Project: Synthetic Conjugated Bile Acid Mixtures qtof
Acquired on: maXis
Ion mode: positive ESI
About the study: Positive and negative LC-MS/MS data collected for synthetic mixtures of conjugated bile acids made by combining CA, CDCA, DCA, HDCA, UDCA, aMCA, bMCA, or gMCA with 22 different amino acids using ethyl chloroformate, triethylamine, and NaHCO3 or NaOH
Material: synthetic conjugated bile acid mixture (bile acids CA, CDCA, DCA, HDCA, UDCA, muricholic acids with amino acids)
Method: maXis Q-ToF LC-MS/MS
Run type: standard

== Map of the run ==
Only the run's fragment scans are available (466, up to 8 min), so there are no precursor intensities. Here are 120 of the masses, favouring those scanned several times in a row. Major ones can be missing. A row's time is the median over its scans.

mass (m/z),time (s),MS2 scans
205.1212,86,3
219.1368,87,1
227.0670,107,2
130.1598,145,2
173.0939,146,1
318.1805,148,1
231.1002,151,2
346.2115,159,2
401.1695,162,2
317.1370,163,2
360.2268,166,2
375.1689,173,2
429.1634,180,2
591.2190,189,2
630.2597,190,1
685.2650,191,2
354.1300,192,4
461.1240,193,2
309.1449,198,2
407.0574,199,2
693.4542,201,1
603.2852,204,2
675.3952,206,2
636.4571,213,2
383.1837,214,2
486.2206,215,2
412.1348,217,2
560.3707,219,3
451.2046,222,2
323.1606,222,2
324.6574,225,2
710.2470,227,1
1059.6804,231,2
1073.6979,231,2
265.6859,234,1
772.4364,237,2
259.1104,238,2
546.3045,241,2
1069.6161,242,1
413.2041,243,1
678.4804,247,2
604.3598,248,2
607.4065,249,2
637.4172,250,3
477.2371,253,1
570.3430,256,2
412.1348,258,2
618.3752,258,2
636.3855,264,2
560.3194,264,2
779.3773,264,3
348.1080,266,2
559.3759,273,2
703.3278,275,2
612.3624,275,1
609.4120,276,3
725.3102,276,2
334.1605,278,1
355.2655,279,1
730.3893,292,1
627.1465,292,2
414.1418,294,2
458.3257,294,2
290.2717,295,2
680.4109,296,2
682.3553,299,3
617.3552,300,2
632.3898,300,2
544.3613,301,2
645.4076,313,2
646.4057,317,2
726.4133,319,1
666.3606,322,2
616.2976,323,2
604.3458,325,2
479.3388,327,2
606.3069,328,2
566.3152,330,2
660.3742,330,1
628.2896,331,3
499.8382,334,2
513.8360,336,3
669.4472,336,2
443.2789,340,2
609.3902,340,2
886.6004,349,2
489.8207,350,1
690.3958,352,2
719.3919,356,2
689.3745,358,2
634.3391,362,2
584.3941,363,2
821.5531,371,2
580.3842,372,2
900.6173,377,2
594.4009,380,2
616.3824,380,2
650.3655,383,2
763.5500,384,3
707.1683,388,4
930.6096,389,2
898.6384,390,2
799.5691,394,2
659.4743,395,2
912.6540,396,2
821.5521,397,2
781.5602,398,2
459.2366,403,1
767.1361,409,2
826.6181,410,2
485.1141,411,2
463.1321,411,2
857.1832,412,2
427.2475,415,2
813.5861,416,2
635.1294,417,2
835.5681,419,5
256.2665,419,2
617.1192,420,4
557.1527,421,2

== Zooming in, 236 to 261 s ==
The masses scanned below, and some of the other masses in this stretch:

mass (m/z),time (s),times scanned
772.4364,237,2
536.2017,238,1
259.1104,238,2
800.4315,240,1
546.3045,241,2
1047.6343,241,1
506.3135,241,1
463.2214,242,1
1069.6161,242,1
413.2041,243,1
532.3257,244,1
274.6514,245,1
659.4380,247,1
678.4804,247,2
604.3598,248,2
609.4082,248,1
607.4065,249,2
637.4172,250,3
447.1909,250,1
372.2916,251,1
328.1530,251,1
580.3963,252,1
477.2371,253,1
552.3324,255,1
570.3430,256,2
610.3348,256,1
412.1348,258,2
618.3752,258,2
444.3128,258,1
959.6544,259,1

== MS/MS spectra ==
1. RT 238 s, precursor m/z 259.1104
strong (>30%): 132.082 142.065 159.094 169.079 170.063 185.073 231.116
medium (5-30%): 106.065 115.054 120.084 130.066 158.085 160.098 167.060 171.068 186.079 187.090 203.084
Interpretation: Precursor loses CO to 231.116. Tentative formulas, best first: C14H15N2O3+ 0.09. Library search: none.

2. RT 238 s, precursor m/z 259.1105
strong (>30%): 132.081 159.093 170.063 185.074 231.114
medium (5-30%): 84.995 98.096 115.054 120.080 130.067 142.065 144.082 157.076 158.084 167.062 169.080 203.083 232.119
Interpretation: Precursor loses C5H7NO3 to 130.067. By mass alone: 98.096 C6H12N+. Tentative formulas, best first: C14H15N2O3+ 0.08. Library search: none.

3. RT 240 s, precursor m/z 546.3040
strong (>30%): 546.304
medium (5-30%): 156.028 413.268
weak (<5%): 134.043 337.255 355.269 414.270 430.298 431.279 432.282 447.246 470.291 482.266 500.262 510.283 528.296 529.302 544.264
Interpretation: The ion is C28H45NNaO8+.
Peaks: 156.028 C4H7NNaO4+; 355.269 C24H35O2+; 447.246 C25H35O7+; 500.262 C26H39NNaO7+ loss of C2H6O; 528.296 C28H43NNaO7+ loss of H2O; 546.304 C28H45NNaO8+ precursor

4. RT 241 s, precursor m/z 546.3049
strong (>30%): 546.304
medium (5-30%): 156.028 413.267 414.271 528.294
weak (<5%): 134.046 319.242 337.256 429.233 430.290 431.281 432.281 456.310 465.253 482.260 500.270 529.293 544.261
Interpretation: The ion is C28H45NNaO8+.
Peaks: 134.046 C4H8NO4+; 156.028 C4H7NNaO4+; 429.233 C25H33O6+; 432.281 C25H38NO5+; 500.270 C26H39NNaO7+ loss of C2H6O; 528.294 C28H43NNaO7+ loss of H2O; 546.304 C28H45NNaO8+ precursor

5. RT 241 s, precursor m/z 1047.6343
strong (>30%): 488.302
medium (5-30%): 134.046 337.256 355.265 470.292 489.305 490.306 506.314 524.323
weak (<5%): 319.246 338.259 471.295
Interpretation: The ion is C56H91N2O16+.
Peaks: 134.046 C4H8NO4+; 337.256 C24H33O+

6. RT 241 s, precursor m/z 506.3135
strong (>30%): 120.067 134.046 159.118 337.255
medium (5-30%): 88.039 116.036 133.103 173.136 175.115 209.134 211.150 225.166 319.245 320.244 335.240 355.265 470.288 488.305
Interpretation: The ion is C28H44NO7+.
Peaks: 88.039 C3H6NO2+; 116.036 C4H6NO3+; 120.067 C4H10NO3+; 133.103 C10H13+; 134.046 C4H8NO4+; 159.118 C12H15+; 175.115 C12H15O+; 209.134 C16H17+; 211.150 C16H19+; 225.166 C17H21+; 320.244 C16H34NO5+; 337.255 C24H33O+; 355.265 C24H35O2+; 488.305 C28H42NO6+ loss of H2O
Ranked candidates for C28H43NO7 [M+H]+: 7-oxoasparaginolithocholic acid, CC(CCC(=O)NC(CC(=O)O)C(=O)O)C1CCC2C3C(=O)CC4CC(O)CCC4(C)C3CCC12C: 20%; CC(CCC(=O)NC(CC(=O)O)C(=O)O)C1CCC2C3CCC4CC(=O)CCC4(C)C3CC(O)C12C (in silico): 3%; something else: 77%

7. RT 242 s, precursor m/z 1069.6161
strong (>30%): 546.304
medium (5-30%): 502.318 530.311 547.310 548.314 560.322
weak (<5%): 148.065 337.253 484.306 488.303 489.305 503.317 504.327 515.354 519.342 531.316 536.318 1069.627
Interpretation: The ion is C56H90N2NaO16+. Much of the strong signal is not assigned to this ion.

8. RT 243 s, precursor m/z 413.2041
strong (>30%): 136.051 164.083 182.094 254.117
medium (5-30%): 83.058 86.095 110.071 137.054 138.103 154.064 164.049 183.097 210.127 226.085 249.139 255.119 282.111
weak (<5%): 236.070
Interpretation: Precursor loses C8H13NO5 to 210.127. Tentative formulas, best first: C18H29N4O7+ 0.14. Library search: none.

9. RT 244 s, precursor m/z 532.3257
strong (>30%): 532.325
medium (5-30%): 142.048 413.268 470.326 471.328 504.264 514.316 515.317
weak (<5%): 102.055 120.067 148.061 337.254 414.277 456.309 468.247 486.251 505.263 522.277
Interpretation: Likely Thr-CA, CC(O)C(NC(=O)CCC(C)C1CCC2C3C(O)CC4CC(O)CCC4(C)C3CC(O)C12C)C(=O)O or a close isomer (C28H47NO7, [M+Na]+).
Peaks: 102.055 C4H8NO2+; 120.067 C4H10NO3+; 142.048 C4H9NNaO3+; 148.061 C5H10NO4+; 337.254 C22H34NaO+; 470.326 C27H45NNaO4+ loss of CH2O3; 514.316 C28H45NNaO6+ loss of H2O; 532.325 C28H47NNaO7+ precursor

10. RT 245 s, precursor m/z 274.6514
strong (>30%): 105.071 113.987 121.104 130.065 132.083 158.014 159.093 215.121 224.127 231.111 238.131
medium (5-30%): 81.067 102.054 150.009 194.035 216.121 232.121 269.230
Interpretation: Formula: undetermined. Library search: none.

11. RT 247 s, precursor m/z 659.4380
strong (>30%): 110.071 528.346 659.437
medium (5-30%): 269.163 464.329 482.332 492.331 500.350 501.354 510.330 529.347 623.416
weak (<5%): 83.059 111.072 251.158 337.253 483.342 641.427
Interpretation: Ion C36H59N4O7+, likely [M+H]+ of C36H58N4O7; structure open.
Peaks: 110.071 C5H8N3+; 251.158 C17H19N2+; 482.332 C30H44NO4+; 492.331 C28H46NO6+; 500.350 C29H46N3O4+; 510.330 C31H44NO5+; 623.416 C36H55N4O5+ loss of 2 H2O; 659.437 C36H59N4O7+ precursor

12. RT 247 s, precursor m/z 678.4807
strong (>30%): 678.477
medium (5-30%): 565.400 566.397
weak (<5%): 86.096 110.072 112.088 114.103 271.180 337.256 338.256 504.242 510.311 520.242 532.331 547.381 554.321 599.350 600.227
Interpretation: By mass alone: 86.096 C5H12N+. Formula: undetermined. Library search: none.

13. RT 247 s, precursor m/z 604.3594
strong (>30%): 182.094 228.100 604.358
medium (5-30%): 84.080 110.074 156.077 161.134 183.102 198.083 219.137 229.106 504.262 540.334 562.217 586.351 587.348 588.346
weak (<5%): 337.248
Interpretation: By mass alone: 84.080 C5H10N+. Tentative formulas, best first: C32H50N3O8+ 0.24. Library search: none.

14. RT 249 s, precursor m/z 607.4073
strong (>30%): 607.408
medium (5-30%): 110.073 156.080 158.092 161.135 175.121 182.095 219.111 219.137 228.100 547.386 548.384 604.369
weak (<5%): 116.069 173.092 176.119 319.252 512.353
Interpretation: Ion formula probably C32H55N4O7+. A better scan would help confirm this.
Peaks: 110.073 C5H8N3+; 156.080 C11H10N+; 158.092 C6H12N3O2+; 161.135 C12H17+; 173.092 C7H13N2O3+; 175.121 C6H15N4O2+; 176.119 C10H14N3+; 219.111 C7H15N4O4+; 219.137 C9H19N2O4+; 228.100 C9H14N3O4+; 512.353 C30H46N3O4+; 547.386 C30H51N4O5+ loss of C2H4O2; 607.408 C32H55N4O7+ precursor

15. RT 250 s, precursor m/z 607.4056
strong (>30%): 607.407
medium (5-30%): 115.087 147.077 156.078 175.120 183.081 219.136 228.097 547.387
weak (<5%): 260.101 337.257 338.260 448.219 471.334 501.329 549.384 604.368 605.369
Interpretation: Ion formula probably C32H55N4O7+. A better scan would help confirm this.
Peaks: 115.087 C5H11N2O+; 147.077 C5H11N2O3+; 156.078 C6H10N3O2+; 175.120 C6H15N4O2+; 183.081 C13H11O+; 219.136 C9H19N2O4+; 337.257 C24H33O+; 547.387 C30H51N4O5+ loss of C2H4O2; 607.407 C32H55N4O7+ precursor

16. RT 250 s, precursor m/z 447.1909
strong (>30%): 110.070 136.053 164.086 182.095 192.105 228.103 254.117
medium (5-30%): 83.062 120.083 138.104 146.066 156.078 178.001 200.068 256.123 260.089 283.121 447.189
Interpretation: By mass alone: 83.062 C4H7N2+. Formula: undetermined. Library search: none.

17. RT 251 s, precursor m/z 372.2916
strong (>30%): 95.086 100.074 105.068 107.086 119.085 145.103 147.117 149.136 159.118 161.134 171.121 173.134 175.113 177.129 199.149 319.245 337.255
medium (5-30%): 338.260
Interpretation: Ion formula probably C24H38NO2+.
Peaks: 95.086 C7H11+; 107.086 C8H11+; 119.085 C9H11+; 145.103 C11H13+; 147.117 C11H15+; 159.118 C12H15+; 161.134 C12H17+; 173.134 C13H17+; 175.113 C12H15O+; 177.129 C12H17O+; 199.149 C15H19+; 319.245 C24H31+ loss of 2 H2O + NH3; 337.255 C24H33O+ loss of H2O + NH3

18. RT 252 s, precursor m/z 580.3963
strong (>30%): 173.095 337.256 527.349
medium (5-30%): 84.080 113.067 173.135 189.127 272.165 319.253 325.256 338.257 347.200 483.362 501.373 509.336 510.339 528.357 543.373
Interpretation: The ion is C31H54N3O7+.
Peaks: 84.080 C5H10N+; 173.095 C7H13N2O3+; 173.135 C13H17+; 319.253 C17H35O5+; 325.256 C23H33O+; 347.200 C19H27N2O4+; 483.362 C30H47N2O3+; 501.373 C30H49N2O4+ loss of CH5NO3; 509.336 C31H45N2O4+; 510.339 C30H44N3O4+; 527.349 C31H47N2O5+ loss of 2 H2O + NH3

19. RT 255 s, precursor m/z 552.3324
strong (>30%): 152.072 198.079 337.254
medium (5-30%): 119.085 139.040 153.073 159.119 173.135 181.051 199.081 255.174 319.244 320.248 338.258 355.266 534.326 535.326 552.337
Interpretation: The ion is C33H46NO6+.
Peaks: 119.085 C9H11+; 139.040 C7H7O3+; 152.072 C8H10NO2+; 159.119 C12H15+; 173.135 C13H17+; 181.051 C9H9O4+; 198.079 C9H12NO4+; 255.174 C18H23O+; 319.244 C24H31+; 337.254 C24H33O+; 355.266 C24H35O2+; 534.326 C33H44NO5+ loss of H2O; 552.337 C33H46NO6+ precursor

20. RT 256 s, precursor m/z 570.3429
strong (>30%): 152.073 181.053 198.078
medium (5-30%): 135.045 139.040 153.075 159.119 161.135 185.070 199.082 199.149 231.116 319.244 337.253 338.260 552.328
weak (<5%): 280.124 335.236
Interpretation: The ion is C33H48NO7+. Class: Steroids and steroid derivatives.
Peaks: 135.045 C8H7O2+; 139.040 C7H7O3+; 152.073 C8H10NO2+; 159.119 C12H15+; 161.135 C12H17+; 181.053 C9H9O4+; 198.078 C9H12NO4+; 199.149 C15H19+; 231.116 C18H15+; 319.244 C24H31+; 335.236 C24H31O+; 337.253 C24H33O+; 338.260 C16H36NO6+

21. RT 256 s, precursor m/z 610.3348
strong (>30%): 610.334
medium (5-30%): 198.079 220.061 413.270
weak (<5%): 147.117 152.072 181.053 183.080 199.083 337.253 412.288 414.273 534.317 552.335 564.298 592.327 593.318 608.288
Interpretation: Likely Ldopa-ca, CC(CCC(=O)NC(Cc1ccc(O)c(O)c1)C(=O)O)C1CCC2C3C(O)CC4CC(O)CCC4(C)C3CC(O)C12C or a close isomer (C33H49NO8, [M+Na]+).
Peaks: 152.072 C8H10NO2+; 198.079 C9H12NO4+; 534.317 C31H45NNaO5+ loss of C2H4O3; 564.298 C31H43NNaO7+ loss of C2H6O; 592.327 C33H47NNaO7+ loss of H2O; 593.318 C33H46NaO8+ loss of NH3; 610.334 C33H49NNaO8+ precursor
Ranked candidates for C33H49NO8 [M+Na]+: Ldopa-ca, CC(CCC(=O)NC(Cc1ccc(O)c(O)c1)C(=O)O)C1CCC2C3C(O)CC4CC(O)CCC4(C)C3CC(O)C12C: 17%; LDOPA-gMCA, CC(CCC(=O)NC(Cc1ccc(O)c(O)c1)C(=O)O)C1CCC2C3C(O)C(O)C4CC(O)CCC4(C)C3CCC12C (in silico): 5%; something else: 78%

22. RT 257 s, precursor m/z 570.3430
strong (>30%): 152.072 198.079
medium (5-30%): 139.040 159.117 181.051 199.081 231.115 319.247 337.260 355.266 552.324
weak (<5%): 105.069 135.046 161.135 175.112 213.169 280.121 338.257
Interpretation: Elutes with scan 21, and together they fit one molecule, C33H49NO8, as [M+Na]+ there and [M+H-H2O]+ here. That would make the ion C33H48NO7+.
Peaks: 135.046 C8H7O2+; 139.040 C7H7O3+; 152.072 C8H10NO2+; 159.117 C12H15+; 181.051 C9H9O4+; 198.079 C9H12NO4+; 337.260 C17H37O6+; 355.266 C24H35O2+
Ranked candidates for C33H47NO7 [M+H]+: CC(CCC(=O)NC(Cc1ccc(O)c(O)c1)C(=O)O)C1CCC2C3C(=O)CC4CC(O)CCC4(C)C3CCC12C (in silico): 20%; something else: 80%

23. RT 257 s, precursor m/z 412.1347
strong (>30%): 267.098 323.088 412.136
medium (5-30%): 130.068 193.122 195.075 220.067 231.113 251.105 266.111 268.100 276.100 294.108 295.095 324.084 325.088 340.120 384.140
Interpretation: Precursor loses CO to 384.140. Tentative formulas, best first: C17H22N3O9+ 0.20. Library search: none.

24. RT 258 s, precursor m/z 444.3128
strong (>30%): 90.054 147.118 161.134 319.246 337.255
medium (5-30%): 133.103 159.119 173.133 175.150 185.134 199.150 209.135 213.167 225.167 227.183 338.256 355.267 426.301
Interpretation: The ion is C27H42NO4+.
Peaks: 133.103 C10H13+; 147.118 C11H15+; 159.119 C12H15+; 161.134 C12H17+; 173.133 C13H17+; 175.150 C13H19+; 185.134 C14H17+; 199.150 C15H19+; 209.135 C16H17+; 213.167 C16H21+; 225.167 C17H21+; 227.183 C17H23+; 319.246 C24H31+; 337.255 C24H33O+; 355.267 C24H35O2+ loss of C3H7NO2; 426.301 C27H40NO3+ loss of H2O

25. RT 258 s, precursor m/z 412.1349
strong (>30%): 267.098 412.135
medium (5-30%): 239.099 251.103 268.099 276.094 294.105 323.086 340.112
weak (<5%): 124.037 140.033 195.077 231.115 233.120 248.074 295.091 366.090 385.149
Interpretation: Tentative formulas, best first: C21H22N3O4S+ 0.13. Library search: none.

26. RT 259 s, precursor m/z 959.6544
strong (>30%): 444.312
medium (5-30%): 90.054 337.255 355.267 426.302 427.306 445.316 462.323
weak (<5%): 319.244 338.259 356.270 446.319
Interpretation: The ion is C54H91N2O12+.
Peaks: 355.267 C24H35O2+; 426.302 C27H40NO3+; 444.312 C27H42NO4+
Ranked candidates for C27H45NO6 [2M+H]+: Cholylsarcosine, CC(CCC(=O)N(C)CC(=O)O)C1CCC2C3C(O)CC4CC(O)CCC4(C)C3CC(O)C12C: 13%; COC1CC2CC(O)CCC2(C)C2CC(O)C3(C)C(C(C)CCC(=O)NCC(=O)O)CCC3C12: 13%; COC1CCC2(C)C(C1)CC(O)C1C2CC(O)C2(C)C(C(C)CCC(=O)NCC(=O)O)CCC12: 10%; COC(=O)CNC(=O)CCC(C)C1CCC2C3C(O)CC4CC(O)CCC4(C)C3CC(O)C12C (in silico): 9%; Ala-CA, CC(NC(=O)CCC(C)C1CCC2C3C(O)CC4CC(O)CCC4(C)C3CC(O)C12C)C(=O)O: 6%; something else: 49%

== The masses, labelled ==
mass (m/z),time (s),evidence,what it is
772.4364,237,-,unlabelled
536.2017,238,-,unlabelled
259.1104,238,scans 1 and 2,unlabelled
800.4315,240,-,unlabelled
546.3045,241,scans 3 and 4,C28H45NNaO8+
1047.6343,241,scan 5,C56H91N2O16+
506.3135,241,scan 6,C28H44NO7+
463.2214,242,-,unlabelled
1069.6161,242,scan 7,probably C56H90N2NaO16+ (the spectrum may be mixed)
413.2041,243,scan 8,unlabelled
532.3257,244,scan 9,"likely Thr-CA or an isomer, C28H47NO7 [M+Na]+"
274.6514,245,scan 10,unlabelled
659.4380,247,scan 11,probably C36H58N4O7 [M+H]+
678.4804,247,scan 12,unlabelled
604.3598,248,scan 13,unlabelled
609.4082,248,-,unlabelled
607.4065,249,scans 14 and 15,tentatively C32H55N4O7+
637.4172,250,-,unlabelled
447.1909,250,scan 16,unlabelled
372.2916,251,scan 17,tentatively C24H38NO2+
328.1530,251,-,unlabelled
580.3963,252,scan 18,C31H54N3O7+
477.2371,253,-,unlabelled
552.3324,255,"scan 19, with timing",probably [M+H-2H2O]+ of the molecule that gives 610.3348 (likely Ldopa-ca or an isomer)
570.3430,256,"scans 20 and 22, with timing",probably [M+H-H2O]+ of the molecule that gives 610.3348 (likely Ldopa-ca or an isomer)
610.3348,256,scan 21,"likely Ldopa-ca or an isomer, C33H49NO8 [M+Na]+"
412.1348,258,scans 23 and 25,unlabelled
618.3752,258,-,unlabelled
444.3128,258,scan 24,C27H42NO4+
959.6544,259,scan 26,C54H91N2O12+

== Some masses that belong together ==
- At 256 s, 3 masses probably come from one molecule, likely Ldopa-ca or an isomer (C33H49NO8): 610.3348 [M+Na]+, 570.3430 [M+H-H2O]+ and 552.3324 [M+H-2H2O]+.